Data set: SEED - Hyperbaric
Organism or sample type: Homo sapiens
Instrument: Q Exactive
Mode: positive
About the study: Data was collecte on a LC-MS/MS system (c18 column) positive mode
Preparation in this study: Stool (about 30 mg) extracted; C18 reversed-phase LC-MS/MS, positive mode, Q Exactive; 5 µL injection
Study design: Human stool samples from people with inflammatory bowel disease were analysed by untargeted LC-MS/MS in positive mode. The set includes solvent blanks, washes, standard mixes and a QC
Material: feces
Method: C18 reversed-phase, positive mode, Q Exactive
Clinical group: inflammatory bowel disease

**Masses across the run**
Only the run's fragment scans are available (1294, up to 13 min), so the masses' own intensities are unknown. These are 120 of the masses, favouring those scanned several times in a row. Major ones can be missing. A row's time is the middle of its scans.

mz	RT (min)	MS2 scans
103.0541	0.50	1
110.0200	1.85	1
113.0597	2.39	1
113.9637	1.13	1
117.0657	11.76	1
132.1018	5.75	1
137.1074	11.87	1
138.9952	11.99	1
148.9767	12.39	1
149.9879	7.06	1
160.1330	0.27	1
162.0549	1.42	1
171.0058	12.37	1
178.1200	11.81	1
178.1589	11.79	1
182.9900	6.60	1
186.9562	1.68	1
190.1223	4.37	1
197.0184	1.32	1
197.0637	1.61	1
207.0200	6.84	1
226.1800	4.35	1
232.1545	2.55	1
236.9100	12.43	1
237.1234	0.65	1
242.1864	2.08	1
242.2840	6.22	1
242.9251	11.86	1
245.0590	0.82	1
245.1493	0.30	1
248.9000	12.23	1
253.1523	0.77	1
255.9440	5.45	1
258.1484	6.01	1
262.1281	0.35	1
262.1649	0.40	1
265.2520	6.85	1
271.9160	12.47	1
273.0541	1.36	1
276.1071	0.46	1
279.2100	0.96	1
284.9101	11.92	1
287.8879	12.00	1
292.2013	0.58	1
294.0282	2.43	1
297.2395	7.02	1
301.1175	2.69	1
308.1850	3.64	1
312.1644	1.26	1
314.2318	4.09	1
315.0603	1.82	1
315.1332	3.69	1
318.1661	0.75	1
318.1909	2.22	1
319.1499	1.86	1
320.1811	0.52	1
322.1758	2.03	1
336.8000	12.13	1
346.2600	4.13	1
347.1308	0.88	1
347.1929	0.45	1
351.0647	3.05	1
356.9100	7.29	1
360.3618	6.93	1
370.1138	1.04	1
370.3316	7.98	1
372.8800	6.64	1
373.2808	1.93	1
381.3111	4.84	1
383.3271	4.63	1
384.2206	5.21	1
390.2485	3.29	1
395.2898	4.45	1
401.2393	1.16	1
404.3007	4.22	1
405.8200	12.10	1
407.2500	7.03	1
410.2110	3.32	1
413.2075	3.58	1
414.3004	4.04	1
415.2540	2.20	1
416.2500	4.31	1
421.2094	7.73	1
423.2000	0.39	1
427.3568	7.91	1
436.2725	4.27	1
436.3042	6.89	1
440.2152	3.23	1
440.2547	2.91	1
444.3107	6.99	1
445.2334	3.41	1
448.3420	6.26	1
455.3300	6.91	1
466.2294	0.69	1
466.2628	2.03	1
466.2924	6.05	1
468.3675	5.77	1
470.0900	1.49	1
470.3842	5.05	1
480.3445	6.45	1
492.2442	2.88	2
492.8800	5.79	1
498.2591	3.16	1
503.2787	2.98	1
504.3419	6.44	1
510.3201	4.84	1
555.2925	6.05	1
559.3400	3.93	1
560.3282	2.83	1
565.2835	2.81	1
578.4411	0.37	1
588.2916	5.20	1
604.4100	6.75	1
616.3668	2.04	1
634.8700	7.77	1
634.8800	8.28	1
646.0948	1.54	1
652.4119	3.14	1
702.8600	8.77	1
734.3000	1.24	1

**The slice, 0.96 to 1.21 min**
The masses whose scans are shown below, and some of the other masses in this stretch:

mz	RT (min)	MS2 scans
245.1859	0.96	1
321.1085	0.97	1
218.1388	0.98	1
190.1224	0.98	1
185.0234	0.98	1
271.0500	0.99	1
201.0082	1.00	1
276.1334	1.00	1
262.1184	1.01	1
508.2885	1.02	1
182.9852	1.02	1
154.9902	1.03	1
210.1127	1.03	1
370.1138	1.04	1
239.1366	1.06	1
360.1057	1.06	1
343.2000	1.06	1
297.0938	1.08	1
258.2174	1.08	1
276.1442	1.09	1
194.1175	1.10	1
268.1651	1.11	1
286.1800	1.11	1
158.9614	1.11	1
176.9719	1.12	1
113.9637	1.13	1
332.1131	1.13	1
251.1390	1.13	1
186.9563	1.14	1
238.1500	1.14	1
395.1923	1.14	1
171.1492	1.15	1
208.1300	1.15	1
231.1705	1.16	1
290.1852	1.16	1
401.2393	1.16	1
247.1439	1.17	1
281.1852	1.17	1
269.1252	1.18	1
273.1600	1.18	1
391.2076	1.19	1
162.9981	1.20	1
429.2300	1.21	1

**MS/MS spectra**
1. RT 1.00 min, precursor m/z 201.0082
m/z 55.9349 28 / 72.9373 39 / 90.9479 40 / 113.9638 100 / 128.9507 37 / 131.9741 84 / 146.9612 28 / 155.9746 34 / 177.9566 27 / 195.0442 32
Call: Reads as inorganic or metal-containing ion.

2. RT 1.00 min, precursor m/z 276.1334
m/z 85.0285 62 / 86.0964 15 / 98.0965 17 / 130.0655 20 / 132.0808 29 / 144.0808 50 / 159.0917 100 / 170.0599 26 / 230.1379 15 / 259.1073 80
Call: [M+H]+ of C14H17N3O3; a weak lead is tryptophylalanine, CC(NC(=O)C(N)Cc1c[nH]c2ccccc12)C(=O)O or something close to it. Class: Carboxylic acids and derivatives. This scan alone may not settle the call.
Fragment ions: 85.0285 = C4H5O2+; 86.0964 = C5H12N+; 98.0965 = C6H12N+; 130.0655 = C9H8N+; 132.0808 = C9H10N+; 144.0808 = C10H10N+; 159.0917 = C10H11N2+; 170.0599 = C11H8NO+; 259.1073 = C14H15N2O3+ loss of NH3

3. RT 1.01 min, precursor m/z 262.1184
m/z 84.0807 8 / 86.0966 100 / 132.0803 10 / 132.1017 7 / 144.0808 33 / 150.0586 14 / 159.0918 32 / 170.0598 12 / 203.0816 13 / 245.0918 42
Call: [M+H]+ of C13H15N3O3; probably Trp-gly, NC(Cc1c[nH]c2ccccc12)C(=O)NCC(=O)O or a near isomer. Class: Carboxylic acids and derivatives.
Fragment ions: 84.0807 = C5H10N+; 86.0966 = C5H12N+; 132.0803 = C9H10N+; 144.0808 = C10H10N+; 159.0918 = C10H11N2+; 170.0598 = C11H8NO+ loss of C2H8N2O2; 203.0816 = C11H11N2O2+ loss of C2H5NO; 245.0918 = C13H13N2O3+ loss of NH3

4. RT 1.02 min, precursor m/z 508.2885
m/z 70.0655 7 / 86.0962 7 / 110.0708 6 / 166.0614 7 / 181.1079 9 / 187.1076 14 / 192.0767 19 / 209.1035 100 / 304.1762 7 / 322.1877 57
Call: Likely formula C23H37N7O6 ([M+H]+, ion C23H38N7O6+).
Fragment ions: 70.0655 = C4H8N+; 86.0962 = C5H12N+; 110.0708 = C5H8N3+; 166.0614 = C7H8N3O2+; 187.1076 = C8H15N2O3+; 192.0767 = C9H10N3O2+; 209.1035 = C9H13N4O2+; 322.1877 = C15H24N5O3+

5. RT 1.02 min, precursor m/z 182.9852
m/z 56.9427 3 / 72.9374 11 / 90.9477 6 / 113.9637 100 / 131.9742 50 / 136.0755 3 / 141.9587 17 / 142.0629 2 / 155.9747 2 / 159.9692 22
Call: Reads as inorganic or metal-containing ion.

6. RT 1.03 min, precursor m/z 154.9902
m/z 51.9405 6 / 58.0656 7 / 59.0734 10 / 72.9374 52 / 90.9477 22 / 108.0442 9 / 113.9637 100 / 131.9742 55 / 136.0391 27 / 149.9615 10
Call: Reads as inorganic or metal-containing ion.

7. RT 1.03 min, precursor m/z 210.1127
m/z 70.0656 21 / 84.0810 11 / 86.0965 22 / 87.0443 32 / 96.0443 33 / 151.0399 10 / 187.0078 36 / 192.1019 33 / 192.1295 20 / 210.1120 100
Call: Best ion formula, uncertain: C11H16NO3+.
Fragment ions: 70.0656 = C4H8N+; 84.0810 = C5H10N+; 86.0965 = C5H12N+; 87.0443 = C4H7O2+; 96.0443 = C5H6NO+; 151.0399 = C8H7O3+ loss of C3H9N; 192.1019 = C11H14NO2+ loss of H2O; 210.1120 = precursor

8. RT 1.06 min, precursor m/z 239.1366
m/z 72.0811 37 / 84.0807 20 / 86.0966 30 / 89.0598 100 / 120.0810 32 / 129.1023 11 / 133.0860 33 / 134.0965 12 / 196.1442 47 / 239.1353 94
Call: Likely formula C10H20N2O3 ([M+Na]+, ion C10H20N2NaO3+). Class: Carboxylic acids and derivatives. This ion alone may not settle the call.
Fragment ions: 72.0811 = C4H10N+; 84.0807 = C5H10N+; 86.0966 = C5H12N+; 89.0598 = C4H9O2+; 120.0810 = C8H10N+; 129.1023 = C6H13N2O+; 133.0860 = C6H13O3+; 134.0965 = C9H12N+; 239.1353 = precursor

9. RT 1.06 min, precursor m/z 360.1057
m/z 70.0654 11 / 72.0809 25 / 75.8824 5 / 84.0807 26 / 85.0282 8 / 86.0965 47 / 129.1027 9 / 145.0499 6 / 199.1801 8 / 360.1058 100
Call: Tentative formulas, best first: C14H14N7O5+, score 0.10. Low-mass fragments fit 145.0499 C6H9O4+, 129.1027 C6H13N2O+, 86.0965 C5H12N+, 85.0282 C4H5O2+, 84.0807 C5H10N+, 72.0809 C4H10N+, 70.0654 C4H8N+. Possible markers: 86.0965 (leucine or isoleucine immonium), 84.0807 (lysine or pipecolate immonium), 70.0654 (proline immonium).

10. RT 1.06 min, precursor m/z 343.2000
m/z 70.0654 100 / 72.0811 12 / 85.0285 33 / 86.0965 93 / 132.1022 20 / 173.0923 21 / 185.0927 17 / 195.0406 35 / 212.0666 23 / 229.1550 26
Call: Low-mass fragments fit 173.0923 C7H13N2O3+, 132.1022 C6H14NO2+, 86.0965 C5H12N+, 85.0285 C4H5O2+, 72.0811 C4H10N+, 70.0654 C4H8N+. Possible markers: 86.0965 (leucine or isoleucine immonium), 70.0654 (proline immonium).

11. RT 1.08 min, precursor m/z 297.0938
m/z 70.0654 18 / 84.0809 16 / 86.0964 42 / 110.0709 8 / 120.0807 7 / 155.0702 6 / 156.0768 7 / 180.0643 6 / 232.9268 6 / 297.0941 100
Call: Tentative formulas, best first: C10H13N6O5+, score 0.50. Low-mass fragments fit 156.0768 C6H10N3O2+, 155.0702 C8H11O3+, 110.0709 C5H8N3+, 86.0964 C5H12N+, 84.0809 C5H10N+, 70.0654 C4H8N+. Possible markers: 110.0709 (histidine immonium), 86.0964 (leucine or isoleucine immonium), 84.0809 (lysine or pipecolate immonium).

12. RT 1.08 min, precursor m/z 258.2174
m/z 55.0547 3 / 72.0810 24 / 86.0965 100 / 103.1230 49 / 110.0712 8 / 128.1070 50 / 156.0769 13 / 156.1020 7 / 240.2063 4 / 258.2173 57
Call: Likely formula C13H27N3O2 ([M+H]+, ion C13H28N3O2+). Class: Carboxylic acids and derivatives.
Fragment ions: 72.0810 = C4H10N+; 86.0965 = C5H12N+; 103.1230 = C5H15N2+; 110.0712 = C5H8N3+; 128.1070 = C7H14NO+; 156.1020 = C8H14NO2+; 240.2063 = C13H26N3O+ loss of H2O; 258.2173 = precursor

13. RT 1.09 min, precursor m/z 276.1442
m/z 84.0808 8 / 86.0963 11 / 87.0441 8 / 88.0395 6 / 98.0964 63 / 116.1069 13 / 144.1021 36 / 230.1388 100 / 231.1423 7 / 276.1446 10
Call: Likely formula C12H21NO6 ([M+H]+, ion C12H22NO6+). Class: Carboxylic acids and derivatives.
Fragment ions: 84.0808 = C5H10N+; 86.0963 = C5H12N+; 87.0441 = C4H7O2+; 88.0395 = C3H6NO2+; 98.0964 = C6H12N+; 116.1069 = C6H14NO+; 144.1021 = C7H14NO2+; 230.1388 = C11H20NO4+ loss of CH2O2; 276.1446 = precursor

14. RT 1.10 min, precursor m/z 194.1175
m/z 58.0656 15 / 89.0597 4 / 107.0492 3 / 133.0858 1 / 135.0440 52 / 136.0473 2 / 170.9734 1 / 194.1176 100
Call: [M]+ of C11H16NO2; best candidate, uncertain: (4-carboxyphenyl)methyl-trimethylazanium, C[N+](C)(C)Cc1ccc(C(=O)O)cc1.
Candidates for C11H16NO2 [M]+, with the chance of each: 0.58 (4-carboxyphenyl)methyl-trimethylazanium, C[N+](C)(C)Cc1ccc(C(=O)O)cc1; 0.06 (3-carboxyphenyl)methyl-trimethylazanium, C[N+](C)(C)Cc1cccc(C(=O)O)c1; 0.36 something else
Fragment ions: 58.0656 = C3H8N+; 107.0492 = C7H7O+ loss of C4H9NO; 135.0440 = C8H7O2+ loss of C3H9N; 194.1176 = precursor

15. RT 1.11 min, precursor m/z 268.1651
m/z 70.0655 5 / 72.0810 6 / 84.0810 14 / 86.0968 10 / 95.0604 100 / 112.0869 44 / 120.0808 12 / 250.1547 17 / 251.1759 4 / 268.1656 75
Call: Likely formula C13H21N3O3 ([M+H]+, ion C13H22N3O3+).
Candidates for C13H21N3O3 [M+H]+, with the chance of each: 0.18 O=C(O)CCCCCCC(=O)NCCc1cnc[nH]1 (in silico); 0.82 something else
Fragment ions: 70.0655 = C4H8N+; 72.0810 = C4H10N+; 84.0810 = C5H10N+; 86.0968 = C5H12N+; 95.0604 = C5H7N2+; 112.0869 = C5H10N3+; 120.0808 = C8H10N+; 250.1547 = C13H20N3O2+ loss of H2O; 268.1656 = precursor

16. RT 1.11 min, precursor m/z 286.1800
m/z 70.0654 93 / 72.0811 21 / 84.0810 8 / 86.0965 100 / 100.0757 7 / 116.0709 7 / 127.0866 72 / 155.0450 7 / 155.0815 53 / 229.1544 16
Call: Low-mass fragments fit 116.0709 C5H10NO2+, 100.0757 C5H10NO+, 86.0965 C5H12N+, 84.0810 C5H10N+, 72.0811 C4H10N+, 70.0654 C4H8N+. Possible markers: 86.0965 (leucine or isoleucine immonium), 70.0654 (proline immonium).

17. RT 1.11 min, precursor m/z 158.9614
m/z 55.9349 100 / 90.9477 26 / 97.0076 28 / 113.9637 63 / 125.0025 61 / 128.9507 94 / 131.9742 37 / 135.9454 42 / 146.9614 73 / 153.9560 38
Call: Reads as salt cluster ion.

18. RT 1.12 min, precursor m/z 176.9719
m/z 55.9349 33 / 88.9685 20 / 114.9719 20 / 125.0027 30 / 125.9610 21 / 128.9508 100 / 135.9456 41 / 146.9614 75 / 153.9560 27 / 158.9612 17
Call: Reads as inorganic or metal-containing ion.

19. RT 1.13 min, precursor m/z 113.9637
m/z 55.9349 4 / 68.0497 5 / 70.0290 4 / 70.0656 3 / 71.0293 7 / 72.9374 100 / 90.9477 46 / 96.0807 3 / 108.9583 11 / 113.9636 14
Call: Likely iron adduct ion: FeC2H4NO+.

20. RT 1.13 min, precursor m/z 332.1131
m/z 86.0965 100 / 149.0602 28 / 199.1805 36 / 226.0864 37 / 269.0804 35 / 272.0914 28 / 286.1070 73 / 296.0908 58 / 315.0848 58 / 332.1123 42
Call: Likely formula C17H17NO6 ([M+H]+, ion C17H18NO6+).
Fragment ions: 86.0965 = C5H12N+; 149.0602 = C9H9O2+; 226.0864 = C14H12NO2+; 269.0804 = C16H13O4+ loss of CH5NO2; 272.0914 = C15H14NO4+ loss of C2H4O2; 286.1070 = C16H16NO4+ loss of CH2O2; 296.0908 = C17H14NO4+ loss of 2 H2O; 332.1123 = precursor

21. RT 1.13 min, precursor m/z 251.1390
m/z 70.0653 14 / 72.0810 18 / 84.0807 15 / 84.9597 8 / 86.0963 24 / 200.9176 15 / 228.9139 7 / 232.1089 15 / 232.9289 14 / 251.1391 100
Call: Best ion formula, uncertain: C13H19N2O3+. This ion alone may not settle the call.
Fragment ions: 70.0653 = C4H8N+; 72.0810 = C4H10N+; 84.0807 = C5H10N+; 86.0963 = C5H12N+; 251.1391 = precursor

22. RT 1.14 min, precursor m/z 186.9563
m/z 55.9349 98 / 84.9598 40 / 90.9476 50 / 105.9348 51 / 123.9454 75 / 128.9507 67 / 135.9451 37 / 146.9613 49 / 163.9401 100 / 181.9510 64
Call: Reads as inorganic or metal-containing ion.

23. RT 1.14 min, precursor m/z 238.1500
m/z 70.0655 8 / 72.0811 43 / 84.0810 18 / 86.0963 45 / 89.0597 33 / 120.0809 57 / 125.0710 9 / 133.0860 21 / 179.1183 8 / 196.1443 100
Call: No confident match or formula.

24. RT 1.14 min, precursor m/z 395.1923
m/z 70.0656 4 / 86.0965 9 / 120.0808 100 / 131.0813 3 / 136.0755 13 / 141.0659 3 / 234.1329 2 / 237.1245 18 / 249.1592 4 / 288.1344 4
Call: Likely formula C18H26N4O6 ([M+H]+, ion C18H27N4O6+). This scan alone may not settle the call.
Fragment ions: 86.0965 = C5H12N+; 120.0808 = C8H10N+; 136.0755 = C8H10NO+

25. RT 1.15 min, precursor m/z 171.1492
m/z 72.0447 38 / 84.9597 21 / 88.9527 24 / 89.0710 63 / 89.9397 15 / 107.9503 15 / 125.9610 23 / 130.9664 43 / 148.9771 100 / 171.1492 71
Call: Best ion formula, uncertain: C9H19N2O+. Some main peaks are unassigned, so the spectrum may be mixed.

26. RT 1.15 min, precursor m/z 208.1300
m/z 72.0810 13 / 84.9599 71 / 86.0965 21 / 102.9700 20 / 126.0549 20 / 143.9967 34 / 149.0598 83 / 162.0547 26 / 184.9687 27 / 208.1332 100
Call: Low-mass fragments fit 86.0965 C5H12N+, 72.0810 C4H10N+. Possible markers: 86.0965 (leucine or isoleucine immonium).

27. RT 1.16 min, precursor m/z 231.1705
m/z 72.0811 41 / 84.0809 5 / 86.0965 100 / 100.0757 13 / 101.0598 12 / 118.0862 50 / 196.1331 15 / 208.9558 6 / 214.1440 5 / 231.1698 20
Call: Likely formula C11H22N2O3 ([M+H]+, ion C11H23N2O3+).
Fragment ions: 72.0811 = C4H10N+; 84.0809 = C5H10N+; 86.0965 = C5H12N+; 100.0757 = C5H10NO+; 101.0598 = C5H9O2+; 118.0862 = C5H12NO2+; 196.1331 = C11H18NO2+ loss of H2O + NH3; 214.1440 = C11H20NO3+ loss of NH3; 231.1698 = precursor

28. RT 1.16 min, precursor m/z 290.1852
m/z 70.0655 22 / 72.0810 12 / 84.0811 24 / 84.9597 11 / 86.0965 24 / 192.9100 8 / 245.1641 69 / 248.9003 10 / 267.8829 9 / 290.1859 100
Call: Tentative formulas, best first: C16H24N3O2+, score 0.20. Precursor loses CH3NO to 245.1641. Low-mass fragments fit 86.0965 C5H12N+, 84.0811 C5H10N+, 72.0810 C4H10N+, 70.0655 C4H8N+. Possible markers: 86.0965 (leucine or isoleucine immonium), 84.0811 (lysine or pipecolate immonium), 70.0655 (proline immonium).

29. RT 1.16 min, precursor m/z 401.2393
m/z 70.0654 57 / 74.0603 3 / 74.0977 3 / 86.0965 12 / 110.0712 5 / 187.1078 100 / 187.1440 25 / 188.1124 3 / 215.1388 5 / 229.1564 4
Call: Likely formula C18H32N4O6 ([M+H]+, ion C18H33N4O6+). Class: Polypeptides.
Candidates for C18H32N4O6 [M+H]+, with the chance of each: 0.08 CCC(C)C(NC(=O)C(N)C(C)O)C(=O)N1CCCC1C(=O)NC(C)C(=O)O (in silico); 0.06 CC(C)CC(NC(=O)C(N)C(C)O)C(=O)N1CCCC1C(=O)NC(C)C(=O)O (in silico); 0.86 something else
Fragment ions: 70.0654 = C4H8N+; 86.0965 = C5H12N+; 110.0712 = C5H8N3+; 187.1078 = C8H15N2O3+; 187.1440 = C9H19N2O2+; 215.1388 = C10H19N2O3+

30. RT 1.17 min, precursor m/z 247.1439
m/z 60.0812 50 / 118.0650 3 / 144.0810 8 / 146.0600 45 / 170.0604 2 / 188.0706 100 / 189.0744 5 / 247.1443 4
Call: Neutral formula C14H18N2O2 ([M+H]+); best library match Hypaphorine, SMILES C(Cc1c[nH]c2ccccc12)(C(=O)[O-])[N+](C)(C)C.
Fragment ions: 60.0812 = C3H10N+ protonated trimethylamine; 118.0650 = C8H8N+ (*c1c[nH]c2ccccc12); 144.0810 = C10H10N+; 146.0600 = C9H8NO+; 170.0604 = C11H8NO+; 188.0706 = C11H10NO2+ loss of C3H9N; 247.1443 = precursor

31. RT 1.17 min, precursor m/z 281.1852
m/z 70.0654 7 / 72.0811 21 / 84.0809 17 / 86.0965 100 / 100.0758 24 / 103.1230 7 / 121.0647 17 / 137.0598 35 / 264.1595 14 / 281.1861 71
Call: Likely formula C15H24N2O3 ([M+H]+, ion C15H25N2O3+).
Candidates for C15H24N2O3 [M+H]+, with the chance of each: 0.19 COc1cc(CCC(=O)NCCCCCN)ccc1O (in silico); 0.81 something else
Fragment ions: 70.0654 = C4H8N+; 72.0811 = C4H10N+; 84.0809 = C5H10N+; 86.0965 = C5H12N+; 100.0758 = C5H10NO+; 103.1230 = C5H15N2+; 121.0647 = C8H9O+; 137.0598 = C8H9O2+; 264.1595 = C15H22NO3+ loss of NH3; 281.1861 = precursor

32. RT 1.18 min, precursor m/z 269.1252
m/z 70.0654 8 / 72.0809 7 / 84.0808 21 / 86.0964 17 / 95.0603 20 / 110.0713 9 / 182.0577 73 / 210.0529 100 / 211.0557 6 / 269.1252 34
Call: Elutes with scan 30, and the two masses fit one molecule, C14H18N2O2, as [M+H]+ there and [M+Na]+ here. From this scan alone: Precursor loses C3H9N to 210.0529. Low-mass fragments fit 110.0713 C5H8N3+, 95.0603 C5H7N2+, 86.0964 C5H12N+, 84.0808 C5H10N+, 72.0809 C4H10N+, 70.0654 C4H8N+. Possible markers: 86.0964 (leucine or isoleucine immonium), 84.0808 (lysine or pipecolate immonium).

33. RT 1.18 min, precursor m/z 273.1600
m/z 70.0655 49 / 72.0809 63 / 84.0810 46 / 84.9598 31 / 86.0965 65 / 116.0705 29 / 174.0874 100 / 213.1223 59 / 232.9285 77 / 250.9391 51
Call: Low-mass fragments fit 116.0705 C5H10NO2+, 86.0965 C5H12N+, 84.0810 C5H10N+, 72.0809 C4H10N+, 70.0655 C4H8N+. Possible markers: 86.0965 (leucine or isoleucine immonium), 84.0810 (lysine or pipecolate immonium), 70.0655 (proline immonium).

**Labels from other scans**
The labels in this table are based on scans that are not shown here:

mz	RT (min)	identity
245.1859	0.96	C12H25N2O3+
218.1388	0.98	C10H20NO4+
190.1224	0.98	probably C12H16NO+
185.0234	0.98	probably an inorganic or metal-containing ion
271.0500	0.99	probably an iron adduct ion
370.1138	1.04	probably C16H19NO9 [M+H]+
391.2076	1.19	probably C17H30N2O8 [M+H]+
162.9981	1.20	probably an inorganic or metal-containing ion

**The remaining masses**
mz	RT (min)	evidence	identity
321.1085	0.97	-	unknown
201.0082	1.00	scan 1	probably an inorganic or metal-containing ion
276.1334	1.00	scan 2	tentatively tryptophylalanine or an isomer, C14H17N3O3 [M+H]+
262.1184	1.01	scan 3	likely Trp-gly or an isomer, C13H15N3O3 [M+H]+
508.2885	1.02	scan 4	probably C23H37N7O6 [M+H]+
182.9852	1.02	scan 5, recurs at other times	probably an inorganic or metal-containing ion (perhaps background, or a peak's tail)
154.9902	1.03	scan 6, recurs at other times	probably an inorganic or metal-containing ion (perhaps background, or a peak's tail)
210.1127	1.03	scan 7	tentatively C11H16NO3+
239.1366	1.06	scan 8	probably C10H20N2O3 [M+Na]+
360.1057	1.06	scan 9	unknown
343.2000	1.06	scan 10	unknown
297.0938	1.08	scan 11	unknown
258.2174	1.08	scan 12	probably C13H27N3O2 [M+H]+
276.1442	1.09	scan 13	probably C12H21NO6 [M+H]+
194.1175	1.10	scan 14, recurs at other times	tentatively (4-carboxyphenyl)methyl-trimethylazanium, C11H16NO2 [M]+, usually a lab contaminant (perhaps background, or a peak's tail)
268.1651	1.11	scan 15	probably C13H21N3O3 [M+H]+
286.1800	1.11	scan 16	unknown
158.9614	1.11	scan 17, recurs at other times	probably a salt cluster ion (perhaps background, or a peak's tail)
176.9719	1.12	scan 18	probably an inorganic or metal-containing ion
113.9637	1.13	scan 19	probably an iron adduct ion
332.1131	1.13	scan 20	probably C17H17NO6 [M+H]+
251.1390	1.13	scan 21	tentatively C13H19N2O3+
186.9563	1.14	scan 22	probably an inorganic or metal-containing ion
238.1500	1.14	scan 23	unknown
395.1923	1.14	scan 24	probably C18H26N4O6 [M+H]+
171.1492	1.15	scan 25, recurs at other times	tentatively C9H19N2O+ (the spectrum may be mixed) (perhaps background, or a peak's tail)
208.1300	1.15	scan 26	unknown
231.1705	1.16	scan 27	probably C11H22N2O3 [M+H]+
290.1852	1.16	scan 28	unknown
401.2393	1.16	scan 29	probably C18H32N4O6 [M+H]+
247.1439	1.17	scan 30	putatively Hypaphorine, C14H18N2O2 [M+H]+
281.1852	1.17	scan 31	probably C15H24N2O3 [M+H]+
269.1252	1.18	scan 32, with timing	probably [M+Na]+ of the molecule that gives 247.1439 (putatively Hypaphorine)
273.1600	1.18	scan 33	unknown
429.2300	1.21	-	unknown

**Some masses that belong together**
- At 1.17 min, 2 masses probably come from one molecule, putatively Hypaphorine (C14H18N2O2): 247.1439 [M+H]+ and 269.1252 [M+Na]+.